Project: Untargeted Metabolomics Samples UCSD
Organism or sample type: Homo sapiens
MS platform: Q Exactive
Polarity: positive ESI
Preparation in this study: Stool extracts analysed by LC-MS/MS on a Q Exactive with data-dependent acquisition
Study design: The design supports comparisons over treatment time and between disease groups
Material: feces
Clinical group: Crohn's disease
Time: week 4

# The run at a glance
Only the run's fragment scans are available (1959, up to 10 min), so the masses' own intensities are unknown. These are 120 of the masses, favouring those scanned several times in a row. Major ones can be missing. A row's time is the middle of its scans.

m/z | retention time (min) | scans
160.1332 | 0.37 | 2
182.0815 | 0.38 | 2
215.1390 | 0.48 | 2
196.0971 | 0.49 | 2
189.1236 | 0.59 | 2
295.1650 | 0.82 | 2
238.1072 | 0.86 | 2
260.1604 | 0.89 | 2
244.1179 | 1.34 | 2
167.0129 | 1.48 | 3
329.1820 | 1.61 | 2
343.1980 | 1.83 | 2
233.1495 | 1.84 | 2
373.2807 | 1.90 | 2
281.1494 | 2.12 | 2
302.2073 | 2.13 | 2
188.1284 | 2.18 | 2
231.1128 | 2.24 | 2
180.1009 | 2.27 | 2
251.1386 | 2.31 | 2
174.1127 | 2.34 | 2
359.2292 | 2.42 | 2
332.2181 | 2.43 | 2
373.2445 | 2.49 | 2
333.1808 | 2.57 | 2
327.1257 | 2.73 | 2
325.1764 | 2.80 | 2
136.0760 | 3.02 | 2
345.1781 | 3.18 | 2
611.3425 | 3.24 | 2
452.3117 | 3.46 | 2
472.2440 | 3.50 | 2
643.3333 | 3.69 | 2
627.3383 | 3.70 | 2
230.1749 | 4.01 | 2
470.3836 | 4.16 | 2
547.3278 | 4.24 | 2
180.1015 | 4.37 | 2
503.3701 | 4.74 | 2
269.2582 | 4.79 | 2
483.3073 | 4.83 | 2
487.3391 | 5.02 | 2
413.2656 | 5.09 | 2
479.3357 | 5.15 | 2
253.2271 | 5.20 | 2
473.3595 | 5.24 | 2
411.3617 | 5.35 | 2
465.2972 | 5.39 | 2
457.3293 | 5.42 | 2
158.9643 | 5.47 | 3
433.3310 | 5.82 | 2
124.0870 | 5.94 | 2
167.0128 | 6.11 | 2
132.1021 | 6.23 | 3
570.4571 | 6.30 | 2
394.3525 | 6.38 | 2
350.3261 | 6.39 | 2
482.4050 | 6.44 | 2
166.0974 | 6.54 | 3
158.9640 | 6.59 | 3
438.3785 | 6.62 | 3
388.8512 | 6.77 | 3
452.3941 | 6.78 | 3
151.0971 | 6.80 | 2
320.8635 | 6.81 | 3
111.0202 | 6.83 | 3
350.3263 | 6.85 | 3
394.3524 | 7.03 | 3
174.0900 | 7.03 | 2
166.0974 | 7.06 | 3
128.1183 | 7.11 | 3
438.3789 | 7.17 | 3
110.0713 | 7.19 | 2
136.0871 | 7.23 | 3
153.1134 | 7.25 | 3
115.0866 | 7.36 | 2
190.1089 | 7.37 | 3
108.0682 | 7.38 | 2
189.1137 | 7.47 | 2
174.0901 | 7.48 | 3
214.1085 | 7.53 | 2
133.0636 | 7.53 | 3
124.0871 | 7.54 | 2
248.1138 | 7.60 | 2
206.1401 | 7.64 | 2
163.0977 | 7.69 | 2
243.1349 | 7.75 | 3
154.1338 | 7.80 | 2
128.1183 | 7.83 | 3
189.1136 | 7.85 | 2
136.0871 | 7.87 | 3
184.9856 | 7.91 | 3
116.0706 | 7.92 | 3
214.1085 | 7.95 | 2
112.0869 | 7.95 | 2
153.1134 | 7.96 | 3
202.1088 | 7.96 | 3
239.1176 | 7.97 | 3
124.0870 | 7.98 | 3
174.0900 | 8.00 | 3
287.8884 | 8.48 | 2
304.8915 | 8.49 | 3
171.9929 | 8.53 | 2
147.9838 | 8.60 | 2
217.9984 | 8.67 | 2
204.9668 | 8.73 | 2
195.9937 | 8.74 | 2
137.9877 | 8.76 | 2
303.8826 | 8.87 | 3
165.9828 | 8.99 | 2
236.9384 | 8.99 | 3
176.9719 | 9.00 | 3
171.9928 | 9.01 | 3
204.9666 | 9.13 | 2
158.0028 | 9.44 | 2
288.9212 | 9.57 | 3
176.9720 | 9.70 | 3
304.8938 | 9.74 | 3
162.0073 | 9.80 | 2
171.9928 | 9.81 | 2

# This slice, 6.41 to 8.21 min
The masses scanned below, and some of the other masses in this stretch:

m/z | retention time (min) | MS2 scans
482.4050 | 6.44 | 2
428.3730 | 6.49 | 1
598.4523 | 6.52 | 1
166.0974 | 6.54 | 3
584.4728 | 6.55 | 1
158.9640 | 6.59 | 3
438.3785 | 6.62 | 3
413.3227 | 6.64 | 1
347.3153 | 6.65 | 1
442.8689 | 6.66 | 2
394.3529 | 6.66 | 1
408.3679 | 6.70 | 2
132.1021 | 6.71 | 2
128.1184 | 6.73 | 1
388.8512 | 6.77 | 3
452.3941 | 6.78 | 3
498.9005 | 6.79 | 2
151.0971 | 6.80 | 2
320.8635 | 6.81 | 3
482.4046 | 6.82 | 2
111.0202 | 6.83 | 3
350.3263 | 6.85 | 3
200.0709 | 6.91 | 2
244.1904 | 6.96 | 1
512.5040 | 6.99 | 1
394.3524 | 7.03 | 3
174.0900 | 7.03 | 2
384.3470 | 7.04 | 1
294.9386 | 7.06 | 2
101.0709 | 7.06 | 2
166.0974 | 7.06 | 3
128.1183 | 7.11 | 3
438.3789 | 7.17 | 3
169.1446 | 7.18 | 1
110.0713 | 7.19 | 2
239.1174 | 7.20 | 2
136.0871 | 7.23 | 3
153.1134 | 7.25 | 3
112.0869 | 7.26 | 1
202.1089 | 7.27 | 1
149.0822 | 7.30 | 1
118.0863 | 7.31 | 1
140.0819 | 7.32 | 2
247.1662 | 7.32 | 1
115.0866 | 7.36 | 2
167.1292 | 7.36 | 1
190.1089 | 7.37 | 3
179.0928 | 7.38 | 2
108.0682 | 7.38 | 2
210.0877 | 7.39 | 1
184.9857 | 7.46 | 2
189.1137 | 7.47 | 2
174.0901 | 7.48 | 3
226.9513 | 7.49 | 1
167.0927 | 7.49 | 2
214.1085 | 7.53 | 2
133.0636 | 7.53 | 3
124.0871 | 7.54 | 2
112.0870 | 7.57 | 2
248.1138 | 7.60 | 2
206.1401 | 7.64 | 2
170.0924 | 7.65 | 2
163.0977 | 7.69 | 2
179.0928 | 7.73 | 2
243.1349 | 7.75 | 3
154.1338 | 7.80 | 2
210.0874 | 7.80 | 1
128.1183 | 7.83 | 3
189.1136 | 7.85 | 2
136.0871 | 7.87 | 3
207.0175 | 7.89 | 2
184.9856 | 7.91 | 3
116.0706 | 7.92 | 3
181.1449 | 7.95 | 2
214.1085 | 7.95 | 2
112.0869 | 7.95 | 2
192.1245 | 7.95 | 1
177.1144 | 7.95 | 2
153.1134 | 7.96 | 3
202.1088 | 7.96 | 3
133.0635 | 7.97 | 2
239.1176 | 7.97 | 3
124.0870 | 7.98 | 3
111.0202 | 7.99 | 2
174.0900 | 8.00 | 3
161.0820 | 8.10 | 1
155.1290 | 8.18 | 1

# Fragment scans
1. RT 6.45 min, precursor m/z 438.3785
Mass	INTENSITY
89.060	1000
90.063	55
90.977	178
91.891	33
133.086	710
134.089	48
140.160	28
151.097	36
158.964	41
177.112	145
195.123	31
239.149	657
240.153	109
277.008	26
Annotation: Likely formula C23H48O6 ([M+NH4]+, ion C23H52NO6+).
Peak assignments: 239.149 = C10H23O6+ (loss of C13H29N)
Chance of each structure for C23H48O6 [M+NH4]+: 2-[2-[2-[2-(2-tridecoxyethoxy)ethoxy]ethoxy]ethoxy]ethanol, CCCCCCCCCCCCCOCCOCCOCCOCCOCCO: 13%; CCCCCCCCCCCC(C)OCCOCCOCCOCCOCCO (in silico): 8%; CCCCCCCC(CCCCC)OCCOCCOCCOCCOCCO: 3%; other: 76%

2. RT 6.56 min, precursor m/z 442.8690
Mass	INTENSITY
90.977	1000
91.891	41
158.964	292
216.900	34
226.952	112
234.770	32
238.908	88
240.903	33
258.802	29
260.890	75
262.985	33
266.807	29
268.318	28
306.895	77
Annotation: Likely inorganic or metal-containing ion.

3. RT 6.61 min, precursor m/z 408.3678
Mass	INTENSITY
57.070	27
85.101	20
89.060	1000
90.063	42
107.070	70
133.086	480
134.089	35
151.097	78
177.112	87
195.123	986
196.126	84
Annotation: Tentatively 2-[2-[2-(2-tetradecoxyethoxy)ethoxy]ethoxy]ethanol, CCCCCCCCCCCCCCOCCOCCOCCOCCO or a related isomer (C22H46O5, [M+NH4]+).
Peak assignments: 195.123 = C8H19O5+; 151.097 = C6H15O4+; 107.070 = C4H11O3+

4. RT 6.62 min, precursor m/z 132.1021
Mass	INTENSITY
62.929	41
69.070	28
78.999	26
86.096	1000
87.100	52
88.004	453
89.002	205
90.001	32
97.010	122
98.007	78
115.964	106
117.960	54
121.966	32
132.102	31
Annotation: Likely formula C6H13NO2 ([M+H]+, ion C6H14NO2+).
Peak assignments: 132.102 = C6H14NO2+ (precursor); 86.096 = C5H12N+ (loss of CH2O2)
Chance of each structure for C6H13NO2 [M+H]+: Leucine, CC(C)CC(N)C(=O)O: 13%; Isoleucine, CCC(C)C(N)C(=O)O: 6%; Norleucine, CCCCC(N)C(=O)O: 4%; other: 77%

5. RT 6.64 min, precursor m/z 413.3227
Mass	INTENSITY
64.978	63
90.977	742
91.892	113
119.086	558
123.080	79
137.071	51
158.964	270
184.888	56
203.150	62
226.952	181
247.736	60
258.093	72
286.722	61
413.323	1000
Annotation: Elutes with scan 3, and the two masses fit one molecule, C22H46O5, as [M+NH4]+ there and [M+Na]+ here. So this ion is probably C22H46NaO5+.

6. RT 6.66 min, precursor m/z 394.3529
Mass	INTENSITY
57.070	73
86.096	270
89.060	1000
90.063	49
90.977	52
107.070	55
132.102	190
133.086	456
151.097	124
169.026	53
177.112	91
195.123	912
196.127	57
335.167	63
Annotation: Best ion formula, uncertain: C21H48NO5+.
Peak assignments: 195.123 = C8H19O5+ (loss of C13H29N); 151.097 = C6H15O4+; 107.070 = C4H11O3+; 57.070 = C4H9+

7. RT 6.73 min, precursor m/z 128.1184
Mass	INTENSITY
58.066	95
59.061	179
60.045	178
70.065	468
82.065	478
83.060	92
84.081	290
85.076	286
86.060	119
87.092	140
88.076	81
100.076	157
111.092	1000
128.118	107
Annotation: Likely formula C6H13N3 ([M+H]+, ion C6H14N3+).
Peak assignments: 128.118 = C6H14N3+ (precursor); 111.092 = C6H11N2+ (loss of NH3); 87.092 = C4H11N2+ (loss of C2H3N); 85.076 = C4H9N2+ (loss of C2H5N); 84.081 = C5H10N+ (loss of CH4N2); 83.060 = C4H7N2+ (loss of C2H7N); 82.065 = C5H8N+ (loss of CH6N2); 70.065 = C4H8N+ (loss of C2H6N2); 59.061 = C2H7N2+ (loss of C4H7N); 58.066 = C3H8N+ (loss of C3H6N2)

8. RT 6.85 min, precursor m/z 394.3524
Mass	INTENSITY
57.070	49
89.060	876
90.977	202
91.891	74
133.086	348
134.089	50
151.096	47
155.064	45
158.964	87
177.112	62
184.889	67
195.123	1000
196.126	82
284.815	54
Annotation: Likely formula C21H44O5 ([M+NH4]+, ion C21H48NO5+).
Peak assignments: 195.123 = C8H19O5+ (loss of C13H29N); 151.096 = C6H15O4+; 57.070 = C4H9+
Chance of each structure for C21H44O5 [M+NH4]+: 2-[2-[2-(2-tridecoxyethoxy)ethoxy]ethoxy]ethanol, CCCCCCCCCCCCCOCCOCCOCCOCCO: 13%; 2-[2-[2-(2-tridecan-7-yloxyethoxy)ethoxy]ethoxy]ethanol, CCCCCCC(CCCCCC)OCCOCCOCCOCCO: 6%; CCCCCCCCCCCC(C)OCCOCCOCCOCCO (in silico): 4%; other: 77%

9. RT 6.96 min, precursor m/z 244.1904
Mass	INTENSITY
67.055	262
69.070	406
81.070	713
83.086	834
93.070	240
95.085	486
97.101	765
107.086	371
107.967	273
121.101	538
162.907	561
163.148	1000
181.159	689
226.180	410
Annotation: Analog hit: Brassylic acid | O=C(O)CCCCCCCCCCCC(=O)O | [M+H]+ | delta -0.9840 | +HN -O. Likely C13H25NO3, observed as [M+H]+. Likely change: O replaced by NH (such as acid to amide). The scaffold is a hypothesis.
Peak assignments: 226.180 = C13H24NO2+ (loss of H2O); 181.159 = C12H21O+ (loss of CH5NO2); 163.148 = C12H19+; 121.101 = C9H13+; 107.086 = C8H11+; 97.101 = C7H13+ (loss of C6H13NO3); 95.085 = C7H11+ (loss of C6H15NO3); 93.070 = C7H9+; 83.086 = C6H11+ (loss of C7H15NO3); 81.070 = C6H9+ (loss of C7H17NO3); 69.070 = C5H9+ (loss of C8H17NO3); 67.055 = C5H7+ (loss of C8H19NO3)

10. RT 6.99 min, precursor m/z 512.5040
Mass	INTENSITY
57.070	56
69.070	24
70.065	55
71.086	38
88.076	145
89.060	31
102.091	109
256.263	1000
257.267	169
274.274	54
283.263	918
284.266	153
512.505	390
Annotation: Ion formula C32H66NO3+; adduct and structure open.
Peak assignments: 512.505 = C32H66NO3+ (precursor); 283.263 = C18H35O2+; 274.274 = C16H36NO2+; 256.263 = C16H34NO+; 102.091 = C5H12NO+; 88.076 = C4H10NO+; 70.065 = C4H8N+; 57.070 = C4H9+

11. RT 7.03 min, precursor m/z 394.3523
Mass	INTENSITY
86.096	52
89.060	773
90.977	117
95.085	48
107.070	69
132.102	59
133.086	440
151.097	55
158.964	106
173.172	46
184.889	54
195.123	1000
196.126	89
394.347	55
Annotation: Likely formula C21H44O5 ([M+NH4]+, ion C21H48NO5+).
Peak assignments: 195.123 = C8H19O5+ (loss of C13H29N); 151.097 = C6H15O4+; 107.070 = C4H11O3+; 95.085 = C7H11+
Chance of each structure for C21H44O5 [M+NH4]+: 2-[2-[2-(2-tridecoxyethoxy)ethoxy]ethoxy]ethanol, CCCCCCCCCCCCCOCCOCCOCCOCCO: 13%; 2-[2-[2-(2-tridecan-7-yloxyethoxy)ethoxy]ethoxy]ethanol, CCCCCCC(CCCCCC)OCCOCCOCCOCCO: 6%; CCCCCCCCCCCC(C)OCCOCCOCCOCCO (in silico): 4%; other: 77%

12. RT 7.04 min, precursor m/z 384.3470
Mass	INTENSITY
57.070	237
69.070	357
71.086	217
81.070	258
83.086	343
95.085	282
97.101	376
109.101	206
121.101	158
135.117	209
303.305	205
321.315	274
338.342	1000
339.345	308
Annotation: Likely formula C23H45NO3 ([M+H]+, ion C23H46NO3+).
Peak assignments: 338.342 = C22H44NO+ (loss of CH2O2); 321.315 = C22H41O+ (loss of CH5NO2); 303.305 = C22H39+; 135.117 = C10H15+; 121.101 = C9H13+; 109.101 = C8H13+; 97.101 = C7H13+; 95.085 = C7H11+; 83.086 = C6H11+; 81.070 = C6H9+; 71.086 = C5H11+; 69.070 = C5H9+; 57.070 = C4H9+

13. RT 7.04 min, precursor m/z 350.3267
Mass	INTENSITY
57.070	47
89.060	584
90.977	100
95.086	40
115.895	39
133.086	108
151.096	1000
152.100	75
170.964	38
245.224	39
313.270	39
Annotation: Likely formula C19H40O4 ([M+NH4]+, ion C19H44NO4+).
Peak assignments: 151.096 = C6H15O4+ (loss of C13H29N); 95.086 = C7H11+; 57.070 = C4H9+
Chance of each structure for C19H40O4 [M+NH4]+: 2-[2-(2-tridecoxyethoxy)ethoxy]ethanol, CCCCCCCCCCCCCOCCOCCOCCO: 50%; 2-[2-(2-tridecan-2-yloxyethoxy)ethoxy]ethanol, CCCCCCCCCCCC(C)OCCOCCOCCO: 9%; other: 41%

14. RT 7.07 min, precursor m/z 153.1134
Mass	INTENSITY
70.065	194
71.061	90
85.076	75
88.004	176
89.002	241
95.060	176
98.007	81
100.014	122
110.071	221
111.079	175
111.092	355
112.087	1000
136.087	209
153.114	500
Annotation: Ion formula C7H13N4+; adduct and structure open.
Peak assignments: 153.114 = C7H13N4+ (precursor); 136.087 = C7H10N3+ (loss of NH3); 112.087 = C5H10N3+ (loss of C2H3N); 111.092 = C6H11N2+ (loss of CH2N2); 110.071 = C5H8N3+ (loss of C2H5N); 95.060 = C5H7N2+ (loss of C2H6N2); 85.076 = C4H9N2+ (loss of C3H4N2); 71.061 = C3H7N2+ (loss of C4H6N2); 70.065 = C4H8N+ (loss of C3H5N3)

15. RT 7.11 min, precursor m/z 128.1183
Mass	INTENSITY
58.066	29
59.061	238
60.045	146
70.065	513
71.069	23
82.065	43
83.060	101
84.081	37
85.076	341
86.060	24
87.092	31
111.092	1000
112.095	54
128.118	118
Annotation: Ion formula C6H14N3+; adduct and structure open.
Peak assignments: 128.118 = C6H14N3+ (precursor); 111.092 = C6H11N2+ (loss of NH3); 85.076 = C4H9N2+ (loss of C2H5N); 83.060 = C4H7N2+ (loss of C2H7N); 82.065 = C5H8N+ (loss of CH6N2); 70.065 = C4H8N+ (loss of C2H6N2); 59.061 = C2H7N2+ (loss of C4H7N)
Chance of each structure for C6H13N3 [M+H]+: 2-(2-methyl-4,5-dihydroimidazol-1-yl)ethanamine, CC1=NCCN1CCN: 10%; other: 90%

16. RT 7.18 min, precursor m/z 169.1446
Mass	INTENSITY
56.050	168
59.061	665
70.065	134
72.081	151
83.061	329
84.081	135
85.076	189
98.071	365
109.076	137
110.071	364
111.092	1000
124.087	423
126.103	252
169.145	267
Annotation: Ion formula C8H17N4+; adduct and structure open.
Peak assignments: 169.145 = C8H17N4+ (precursor); 126.103 = C6H12N3+ (loss of C2H5N); 124.087 = C6H10N3+ (loss of C2H7N); 111.092 = C6H11N2+ (loss of C2H6N2); 110.071 = C5H8N3+ (loss of C3H9N); 109.076 = C6H9N2+ (loss of C2H8N2); 98.071 = C4H8N3+ (loss of C4H9N); 85.076 = C4H9N2+ (loss of C4H8N2); 84.081 = C5H10N+ (loss of C3H7N3); 83.061 = C4H7N2+ (loss of C4H10N2); 72.081 = C4H10N+ (loss of C4H7N3); 70.065 = C4H8N+ (loss of C4H9N3); 59.061 = C2H7N2+ (loss of C6H10N2); 56.050 = C3H6N+ (loss of C5H11N3)

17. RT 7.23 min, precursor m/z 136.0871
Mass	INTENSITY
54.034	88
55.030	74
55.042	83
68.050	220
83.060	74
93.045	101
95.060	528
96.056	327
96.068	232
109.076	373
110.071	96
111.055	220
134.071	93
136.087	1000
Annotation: Ion formula C7H10N3+; adduct and structure open.
Peak assignments: 136.087 = C7H10N3+ (precursor); 110.071 = C5H8N3+ (loss of C2H2); 109.076 = C6H9N2+ (loss of HCN); 96.056 = C4H6N3+ (loss of C3H4); 95.060 = C5H7N2+ (loss of C2H3N); 93.045 = C5H5N2+ (loss of C2H5N); 83.060 = C4H7N2+ (loss of C3H3N); 68.050 = C4H6N+ (loss of C3H4N2); 55.030 = C2H3N2+ (loss of C5H7N); 54.034 = C3H4N+ (loss of C4H6N2)

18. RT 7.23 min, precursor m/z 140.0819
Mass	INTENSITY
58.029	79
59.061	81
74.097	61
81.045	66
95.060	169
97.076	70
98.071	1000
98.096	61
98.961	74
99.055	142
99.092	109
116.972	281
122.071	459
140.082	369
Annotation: Likely formula C6H9N3O ([M+H]+, ion C6H10N3O+).
Peak assignments: 140.082 = C6H10N3O+ (precursor); 122.071 = C6H8N3+ (loss of H2O); 99.055 = C4H7N2O+ (loss of C2H3N); 98.071 = C4H8N3+ (loss of C2H2O); 97.076 = C5H9N2+ (loss of HNCO); 95.060 = C5H7N2+ (loss of CH3NO); 81.045 = C4H5N2+ (loss of C2H5NO); 59.061 = C2H7N2+ (loss of C4H3NO); 58.029 = C2H4NO+ (loss of C4H6N2)

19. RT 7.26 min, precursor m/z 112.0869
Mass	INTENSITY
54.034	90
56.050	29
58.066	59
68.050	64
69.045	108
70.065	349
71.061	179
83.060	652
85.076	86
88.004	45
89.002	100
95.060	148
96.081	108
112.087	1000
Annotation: Ion formula C5H10N3+; adduct and structure open.
Peak assignments: 112.087 = C5H10N3+ (precursor); 95.060 = C5H7N2+ (loss of NH3); 85.076 = C4H9N2+ (loss of HCN); 83.060 = C4H7N2+ (loss of CH3N); 71.061 = C3H7N2+ (loss of C2H3N); 70.065 = C4H8N+ (loss of CH2N2); 69.045 = C3H5N2+ (loss of C2H5N); 68.050 = C4H6N+ (loss of CH4N2); 58.066 = C3H8N+ (loss of C2H2N2); 56.050 = C3H6N+ (loss of C2H4N2); 54.034 = C3H4N+ (loss of C2H6N2)

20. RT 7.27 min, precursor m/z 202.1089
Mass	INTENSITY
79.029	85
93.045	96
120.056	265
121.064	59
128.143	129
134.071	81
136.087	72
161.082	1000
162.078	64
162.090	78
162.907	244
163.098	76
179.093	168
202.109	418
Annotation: Ion formula C10H12N5+; adduct and structure open.
Peak assignments: 202.109 = C10H12N5+ (precursor); 163.098 = C8H11N4+ (loss of C2HN); 162.078 = C7H8N5+ (loss of C3H4); 161.082 = C8H9N4+ (loss of C2H3N); 136.087 = C7H10N3+ (loss of C3H2N2); 134.071 = C7H8N3+ (loss of C3H4N2); 120.056 = C6H6N3+ (loss of C4H6N2); 93.045 = C5H5N2+ (loss of C5H7N3); 79.029 = C4H3N2+ (loss of C6H9N3)

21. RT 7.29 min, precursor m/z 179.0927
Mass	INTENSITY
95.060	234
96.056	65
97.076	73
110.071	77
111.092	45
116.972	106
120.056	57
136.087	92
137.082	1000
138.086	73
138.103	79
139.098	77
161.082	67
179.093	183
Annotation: Ion formula C8H11N4O+; adduct and structure open.
Peak assignments: 179.093 = C8H11N4O+ (precursor); 161.082 = C8H9N4+ (loss of H2O); 137.082 = C6H9N4+ (loss of C2H2O); 136.087 = C7H10N3+ (loss of HNCO); 120.056 = C6H6N3+ (loss of C2H5NO); 111.092 = C6H11N2+ (loss of C2N2O); 110.071 = C5H8N3+ (loss of C3H3NO); 97.076 = C5H9N2+ (loss of C3H2N2O); 96.056 = C4H6N3+ (loss of C4H5NO); 95.060 = C5H7N2+ (loss of C3H4N2O)

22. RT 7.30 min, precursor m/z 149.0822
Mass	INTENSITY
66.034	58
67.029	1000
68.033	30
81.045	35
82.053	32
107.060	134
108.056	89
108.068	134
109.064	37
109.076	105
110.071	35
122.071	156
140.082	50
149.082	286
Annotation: Ion formula C7H9N4+; adduct and structure open.
Peak assignments: 149.082 = C7H9N4+ (precursor); 122.071 = C6H8N3+ (loss of HCN); 109.076 = C6H9N2+ (loss of CN2); 108.068 = C6H8N2+•; 108.056 = C5H6N3+ (loss of C2H3N); 107.060 = C6H7N2+ (loss of CH2N2); 67.029 = C3H3N2+ (loss of C4H6N2); 66.034 = C4H4N+ (loss of C3H5N3)

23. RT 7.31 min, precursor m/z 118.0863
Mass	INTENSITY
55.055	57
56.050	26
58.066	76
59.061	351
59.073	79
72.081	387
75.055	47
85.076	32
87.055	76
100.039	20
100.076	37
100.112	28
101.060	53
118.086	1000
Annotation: Ion formula C5H12NO2+; adduct and structure open.
Peak assignments: 118.086 = C5H12NO2+ (precursor); 101.060 = C5H9O2+ (loss of NH3); 100.076 = C5H10NO+ (loss of H2O); 72.081 = C4H10N+ (loss of CH2O2); 58.066 = C3H8N+ (loss of C2H4O2); 56.050 = C3H6N+ (loss of C2H6O2); 55.055 = C4H7+ (loss of CH5NO2)

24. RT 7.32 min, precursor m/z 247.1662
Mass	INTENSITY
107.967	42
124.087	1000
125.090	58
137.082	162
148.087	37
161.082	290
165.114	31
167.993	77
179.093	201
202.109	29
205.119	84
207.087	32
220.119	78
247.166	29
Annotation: Ion formula C12H19N6+; adduct and structure open.
Peak assignments: 247.166 = C12H19N6+ (precursor); 205.119 = C9H13N6+ (loss of C3H6); 161.082 = C8H9N4+ (loss of C4H10N2); 137.082 = C6H9N4+ (loss of C6H10N2); 124.087 = C6H10N3+ (loss of C6H9N3)

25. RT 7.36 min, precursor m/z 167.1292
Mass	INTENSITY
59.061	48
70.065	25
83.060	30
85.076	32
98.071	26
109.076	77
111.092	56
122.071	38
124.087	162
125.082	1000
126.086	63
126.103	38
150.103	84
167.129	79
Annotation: Ion formula C8H15N4+; adduct and structure open.
Peak assignments: 167.129 = C8H15N4+ (precursor); 150.103 = C8H12N3+ (loss of NH3); 125.082 = C5H9N4+ (loss of C3H6); 124.087 = C6H10N3+ (loss of C2H5N); 111.092 = C6H11N2+ (loss of C2H4N2); 109.076 = C6H9N2+ (loss of C2H6N2); 59.061 = C2H7N2+ (loss of C6H8N2)

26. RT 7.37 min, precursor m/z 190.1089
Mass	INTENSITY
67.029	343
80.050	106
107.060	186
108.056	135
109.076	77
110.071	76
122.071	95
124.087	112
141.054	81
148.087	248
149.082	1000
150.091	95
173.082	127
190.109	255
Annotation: Ion formula C9H12N5+; adduct and structure open.
Peak assignments: 190.109 = C9H12N5+ (precursor); 173.082 = C9H9N4+ (loss of NH3); 149.082 = C7H9N4+ (loss of C2H3N); 148.087 = C8H10N3+ (loss of CH2N2); 124.087 = C6H10N3+ (loss of C3H2N2); 122.071 = C6H8N3+ (loss of C3H4N2); 110.071 = C5H8N3+ (loss of C4H4N2); 109.076 = C6H9N2+ (loss of C3H3N3); 108.056 = C5H6N3+ (loss of C4H6N2); 107.060 = C6H7N2+ (loss of C3H5N3); 80.050 = C5H6N+ (loss of C4H6N4); 67.029 = C3H3N2+ (loss of C6H9N3)

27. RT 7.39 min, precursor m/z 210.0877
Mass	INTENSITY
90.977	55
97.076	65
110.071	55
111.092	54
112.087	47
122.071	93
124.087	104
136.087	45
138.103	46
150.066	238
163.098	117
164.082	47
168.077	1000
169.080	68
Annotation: Ion formula C9H12N3O3+; adduct and structure open.
Peak assignments: 168.077 = C7H10N3O2+ (loss of C2H2O); 164.082 = C8H10N3O+ (loss of CH2O2); 150.066 = C7H8N3O+ (loss of C2H4O2); 138.103 = C7H12N3+ (loss of C2O3); 136.087 = C7H10N3+ (loss of C2H2O3); 124.087 = C6H10N3+ (loss of C3H2O3); 122.071 = C6H8N3+ (loss of C3H4O3); 112.087 = C5H10N3+ (loss of C4H2O3); 111.092 = C6H11N2+ (loss of C3HNO3); 110.071 = C5H8N3+ (loss of C4H4O3); 97.076 = C5H9N2+ (loss of C4H3NO3)

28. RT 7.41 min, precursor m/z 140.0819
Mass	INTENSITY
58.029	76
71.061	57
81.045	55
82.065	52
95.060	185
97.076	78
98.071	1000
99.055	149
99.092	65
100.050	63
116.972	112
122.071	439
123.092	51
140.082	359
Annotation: Likely formula C6H9N3O ([M+H]+, ion C6H10N3O+).
Peak assignments: 140.082 = C6H10N3O+ (precursor); 122.071 = C6H8N3+ (loss of H2O); 100.050 = C3H6N3O+ (loss of C3H4); 99.055 = C4H7N2O+ (loss of C2H3N); 98.071 = C4H8N3+ (loss of C2H2O); 97.076 = C5H9N2+ (loss of HNCO); 95.060 = C5H7N2+ (loss of CH3NO); 82.065 = C5H8N+ (loss of CH2N2O); 81.045 = C4H5N2+ (loss of C2H5NO); 71.061 = C3H7N2+ (loss of C3H3NO); 58.029 = C2H4NO+ (loss of C4H6N2)

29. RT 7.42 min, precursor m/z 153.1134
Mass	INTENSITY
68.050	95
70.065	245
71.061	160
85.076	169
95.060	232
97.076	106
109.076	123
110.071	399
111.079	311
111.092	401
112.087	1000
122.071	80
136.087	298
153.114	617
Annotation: Ion formula C7H13N4+; adduct and structure open.
Peak assignments: 153.114 = C7H13N4+ (precursor); 136.087 = C7H10N3+ (loss of NH3); 122.071 = C6H8N3+ (loss of CH5N); 112.087 = C5H10N3+ (loss of C2H3N); 111.092 = C6H11N2+ (loss of CH2N2); 110.071 = C5H8N3+ (loss of C2H5N); 109.076 = C6H9N2+ (loss of CH4N2); 97.076 = C5H9N2+ (loss of C2H4N2); 95.060 = C5H7N2+ (loss of C2H6N2); 85.076 = C4H9N2+ (loss of C3H4N2); 71.061 = C3H7N2+ (loss of C4H6N2); 70.065 = C4H8N+ (loss of C3H5N3); 68.050 = C4H6N+ (loss of C3H7N3)

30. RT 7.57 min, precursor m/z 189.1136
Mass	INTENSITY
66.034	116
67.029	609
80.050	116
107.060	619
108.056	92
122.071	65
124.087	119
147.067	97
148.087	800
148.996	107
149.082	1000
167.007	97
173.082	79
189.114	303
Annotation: Best ion formula, uncertain: C10H13N4+.
Peak assignments: 189.114 = C10H13N4+ (precursor); 173.082 = C9H9N4+ (loss of CH4); 149.082 = C7H9N4+ (loss of C3H4); 148.087 = C8H10N3+ (loss of C2H3N); 147.067 = C7H7N4+ (loss of C3H6); 124.087 = C6H10N3+ (loss of C4H3N); 122.071 = C6H8N3+ (loss of C4H5N); 108.056 = C5H6N3+ (loss of C5H7N); 107.060 = C6H7N2+ (loss of C4H6N2); 80.050 = C5H6N+ (loss of C5H7N3); 67.029 = C3H3N2+ (loss of C7H10N2); 66.034 = C4H4N+ (loss of C6H9N3)

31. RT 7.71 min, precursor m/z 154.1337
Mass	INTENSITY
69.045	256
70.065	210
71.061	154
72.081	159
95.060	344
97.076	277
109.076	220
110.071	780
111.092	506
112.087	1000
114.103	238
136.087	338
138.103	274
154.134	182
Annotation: Likely formula C8H15N3 ([M+H]+, ion C8H16N3+).
Peak assignments: 154.134 = C8H16N3+ (precursor); 138.103 = C7H12N3+ (loss of CH4); 114.103 = C5H12N3+ (loss of C3H4); 112.087 = C5H10N3+ (loss of C3H6); 111.092 = C6H11N2+ (loss of C2H5N); 110.071 = C5H8N3+ (loss of C3H8); 109.076 = C6H9N2+ (loss of C2H7N); 97.076 = C5H9N2+ (loss of C3H7N); 95.060 = C5H7N2+ (loss of C3H9N); 72.081 = C4H10N+ (loss of C4H6N2); 71.061 = C3H7N2+ (loss of C5H9N); 70.065 = C4H8N+ (loss of C4H8N2); 69.045 = C3H5N2+ (loss of C5H11N)

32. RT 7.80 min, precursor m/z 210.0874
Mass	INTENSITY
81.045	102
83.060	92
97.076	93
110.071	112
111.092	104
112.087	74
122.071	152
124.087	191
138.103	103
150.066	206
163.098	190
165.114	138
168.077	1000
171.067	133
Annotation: Ion formula C9H12N3O3+; adduct and structure open.
Peak assignments: 168.077 = C7H10N3O2+ (loss of C2H2O); 150.066 = C7H8N3O+ (loss of C2H4O2); 138.103 = C7H12N3+ (loss of C2O3); 124.087 = C6H10N3+ (loss of C3H2O3); 122.071 = C6H8N3+ (loss of C3H4O3); 112.087 = C5H10N3+ (loss of C4H2O3); 111.092 = C6H11N2+ (loss of C3HNO3); 110.071 = C5H8N3+ (loss of C4H4O3); 97.076 = C5H9N2+ (loss of C4H3NO3); 83.060 = C4H7N2+ (loss of C5H5NO3); 81.045 = C4H5N2+ (loss of C5H7NO3)

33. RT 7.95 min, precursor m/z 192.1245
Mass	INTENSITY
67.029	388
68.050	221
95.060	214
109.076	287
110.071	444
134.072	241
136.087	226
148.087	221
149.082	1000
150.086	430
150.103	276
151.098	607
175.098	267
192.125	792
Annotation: Best ion formula, uncertain: C9H14N5+.
Peak assignments: 192.125 = C9H14N5+ (precursor); 175.098 = C9H11N4+ (loss of NH3); 151.098 = C7H11N4+ (loss of C2H3N); 150.103 = C8H12N3+ (loss of CH2N2); 149.082 = C7H9N4+ (loss of C2H5N); 148.087 = C8H10N3+ (loss of CH4N2); 136.087 = C7H10N3+ (loss of C2H4N2); 134.072 = C7H8N3+ (loss of C2H6N2); 110.071 = C5H8N3+ (loss of C4H6N2); 109.076 = C6H9N2+ (loss of C3H5N3); 95.060 = C5H7N2+ (loss of C4H7N3); 68.050 = C4H6N+ (loss of C5H8N4); 67.029 = C3H3N2+ (loss of C6H11N3)

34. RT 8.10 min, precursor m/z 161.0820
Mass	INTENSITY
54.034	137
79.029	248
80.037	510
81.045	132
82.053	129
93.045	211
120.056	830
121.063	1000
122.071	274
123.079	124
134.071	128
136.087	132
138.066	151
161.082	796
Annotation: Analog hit: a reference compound | CCc1noc(C2CN=CNC2)n1 | [M+H-H2O]+ | delta -2.0157 | -H2. Ion formula C8H9N4+. The scaffold is a hypothesis.
Peak assignments: 161.082 = C8H9N4+ (precursor); 134.071 = C7H8N3+ (loss of HCN); 122.071 = C6H8N3+ (loss of C2HN); 121.063 = C6H7N3+•; 120.056 = C6H6N3+ (loss of C2H3N); 93.045 = C5H5N2+ (loss of C3H4N2); 81.045 = C4H5N2+ (loss of C4H4N2); 80.037 = C4H4N2+•; 79.029 = C4H3N2+ (loss of C4H6N2); 54.034 = C3H4N+ (loss of C5H5N3)

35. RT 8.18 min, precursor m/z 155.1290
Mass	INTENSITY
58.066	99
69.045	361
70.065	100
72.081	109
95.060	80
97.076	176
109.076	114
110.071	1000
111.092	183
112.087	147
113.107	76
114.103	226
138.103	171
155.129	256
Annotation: Ion formula C7H15N4+; adduct and structure open.
Peak assignments: 155.129 = C7H15N4+ (precursor); 138.103 = C7H12N3+ (loss of NH3); 114.103 = C5H12N3+ (loss of C2H3N); 113.107 = C6H13N2+ (loss of CH2N2); 112.087 = C5H10N3+ (loss of C2H5N); 111.092 = C6H11N2+ (loss of CH4N2); 110.071 = C5H8N3+ (loss of C2H7N); 109.076 = C6H9N2+ (loss of CH6N2); 97.076 = C5H9N2+ (loss of C2H6N2); 95.060 = C5H7N2+ (loss of C2H8N2); 72.081 = C4H10N+ (loss of C3H5N3); 70.065 = C4H8N+ (loss of C3H7N3); 69.045 = C3H5N2+ (loss of C4H10N2); 58.066 = C3H8N+ (loss of C4H7N3)

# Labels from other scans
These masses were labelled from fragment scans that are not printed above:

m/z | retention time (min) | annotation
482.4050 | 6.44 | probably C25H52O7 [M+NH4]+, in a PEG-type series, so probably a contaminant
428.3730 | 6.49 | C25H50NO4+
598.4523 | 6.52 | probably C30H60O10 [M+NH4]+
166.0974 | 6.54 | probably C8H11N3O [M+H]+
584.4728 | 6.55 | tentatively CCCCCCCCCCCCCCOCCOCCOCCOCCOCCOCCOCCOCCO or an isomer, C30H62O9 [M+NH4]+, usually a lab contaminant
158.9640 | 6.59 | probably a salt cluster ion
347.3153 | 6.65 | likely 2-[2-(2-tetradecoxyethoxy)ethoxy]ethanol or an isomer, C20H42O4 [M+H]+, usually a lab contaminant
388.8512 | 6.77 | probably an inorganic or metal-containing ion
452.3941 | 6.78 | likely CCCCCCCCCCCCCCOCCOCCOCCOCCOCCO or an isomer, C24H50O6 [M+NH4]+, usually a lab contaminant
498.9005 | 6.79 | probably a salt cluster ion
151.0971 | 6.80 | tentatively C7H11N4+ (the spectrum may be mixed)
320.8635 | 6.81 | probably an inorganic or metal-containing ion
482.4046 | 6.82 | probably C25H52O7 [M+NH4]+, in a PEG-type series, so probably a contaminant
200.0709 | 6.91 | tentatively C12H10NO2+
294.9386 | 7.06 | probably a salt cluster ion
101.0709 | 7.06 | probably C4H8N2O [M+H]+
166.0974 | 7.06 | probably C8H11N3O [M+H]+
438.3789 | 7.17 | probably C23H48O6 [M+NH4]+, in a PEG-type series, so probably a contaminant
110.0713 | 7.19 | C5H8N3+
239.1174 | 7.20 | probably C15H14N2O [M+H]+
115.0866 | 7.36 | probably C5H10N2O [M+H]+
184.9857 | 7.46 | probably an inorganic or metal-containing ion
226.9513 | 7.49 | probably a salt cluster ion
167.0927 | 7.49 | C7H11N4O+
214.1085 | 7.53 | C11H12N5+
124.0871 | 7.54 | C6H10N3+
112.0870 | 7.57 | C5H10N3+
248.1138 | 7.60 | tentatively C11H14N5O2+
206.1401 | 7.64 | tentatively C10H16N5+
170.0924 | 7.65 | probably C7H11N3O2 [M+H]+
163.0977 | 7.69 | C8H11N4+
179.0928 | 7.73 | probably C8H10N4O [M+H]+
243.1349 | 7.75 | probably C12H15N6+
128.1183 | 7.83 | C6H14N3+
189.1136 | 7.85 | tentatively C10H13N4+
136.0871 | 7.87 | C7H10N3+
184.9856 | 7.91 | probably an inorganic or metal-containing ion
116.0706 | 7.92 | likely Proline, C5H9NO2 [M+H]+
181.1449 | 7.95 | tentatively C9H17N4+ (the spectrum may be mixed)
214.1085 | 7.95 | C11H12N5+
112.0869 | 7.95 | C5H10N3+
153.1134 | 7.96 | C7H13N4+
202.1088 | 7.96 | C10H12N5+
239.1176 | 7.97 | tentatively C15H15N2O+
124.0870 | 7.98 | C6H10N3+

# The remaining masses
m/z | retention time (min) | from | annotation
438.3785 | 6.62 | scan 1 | probably C23H48O6 [M+NH4]+, in a PEG-type series, so probably a contaminant
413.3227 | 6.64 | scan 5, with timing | probably [M+Na]+ of the molecule that gives 408.3679 (C22H46O5), usually a lab contaminant
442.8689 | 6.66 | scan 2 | probably an inorganic or metal-containing ion
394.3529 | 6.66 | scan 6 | tentatively C21H48NO5+, in a PEG-type series, so probably a contaminant
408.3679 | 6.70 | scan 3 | tentatively 2-[2-[2-(2-tetradecoxyethoxy)ethoxy]ethoxy]ethanol or an isomer, C22H46O5 [M+NH4]+, usually a lab contaminant
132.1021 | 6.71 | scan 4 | probably C6H13NO2 [M+H]+
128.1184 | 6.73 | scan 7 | probably C6H13N3 [M+H]+
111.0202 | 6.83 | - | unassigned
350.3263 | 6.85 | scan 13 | probably C19H40O4 [M+NH4]+, in a PEG-type series, so probably a contaminant
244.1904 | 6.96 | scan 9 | probably C13H25NO3 [M+H]+
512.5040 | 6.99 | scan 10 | C32H66NO3+
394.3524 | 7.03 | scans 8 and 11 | probably C21H44O5 [M+NH4]+, in a PEG-type series, so probably a contaminant
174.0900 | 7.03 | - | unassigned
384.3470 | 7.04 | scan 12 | probably C23H45NO3 [M+H]+
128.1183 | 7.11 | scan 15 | C6H14N3+
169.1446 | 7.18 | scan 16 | C8H17N4+
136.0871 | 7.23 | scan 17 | C7H10N3+
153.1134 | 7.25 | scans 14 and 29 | C7H13N4+
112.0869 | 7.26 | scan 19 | C5H10N3+
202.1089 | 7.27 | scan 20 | C10H12N5+
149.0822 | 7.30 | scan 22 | C7H9N4+
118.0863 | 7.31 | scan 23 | C5H12NO2+
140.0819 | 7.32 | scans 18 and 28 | probably C6H9N3O [M+H]+
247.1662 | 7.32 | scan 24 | C12H19N6+
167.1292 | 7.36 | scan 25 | C8H15N4+
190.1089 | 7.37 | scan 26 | C9H12N5+
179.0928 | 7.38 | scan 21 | C8H11N4O+
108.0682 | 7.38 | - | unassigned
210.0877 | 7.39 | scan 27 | C9H12N3O3+
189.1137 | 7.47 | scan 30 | tentatively C10H13N4+
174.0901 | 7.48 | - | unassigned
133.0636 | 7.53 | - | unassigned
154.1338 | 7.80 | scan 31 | probably C8H15N3 [M+H]+
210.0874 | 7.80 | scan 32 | C9H12N3O3+
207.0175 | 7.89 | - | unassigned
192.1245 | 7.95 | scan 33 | tentatively C9H14N5+
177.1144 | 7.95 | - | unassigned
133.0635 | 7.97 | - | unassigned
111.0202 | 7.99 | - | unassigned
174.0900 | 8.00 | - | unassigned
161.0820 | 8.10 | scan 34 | C8H9N4+
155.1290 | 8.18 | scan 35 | C7H15N4+

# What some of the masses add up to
- At 6.70 min, 2 masses probably come from one molecule, tentatively 2-[2-[2-(2-tetradecoxyethoxy)ethoxy]ethoxy]ethanol or an isomer (C22H46O5), usually a lab contaminant: 408.3679 [M+NH4]+ and 413.3227 [M+Na]+.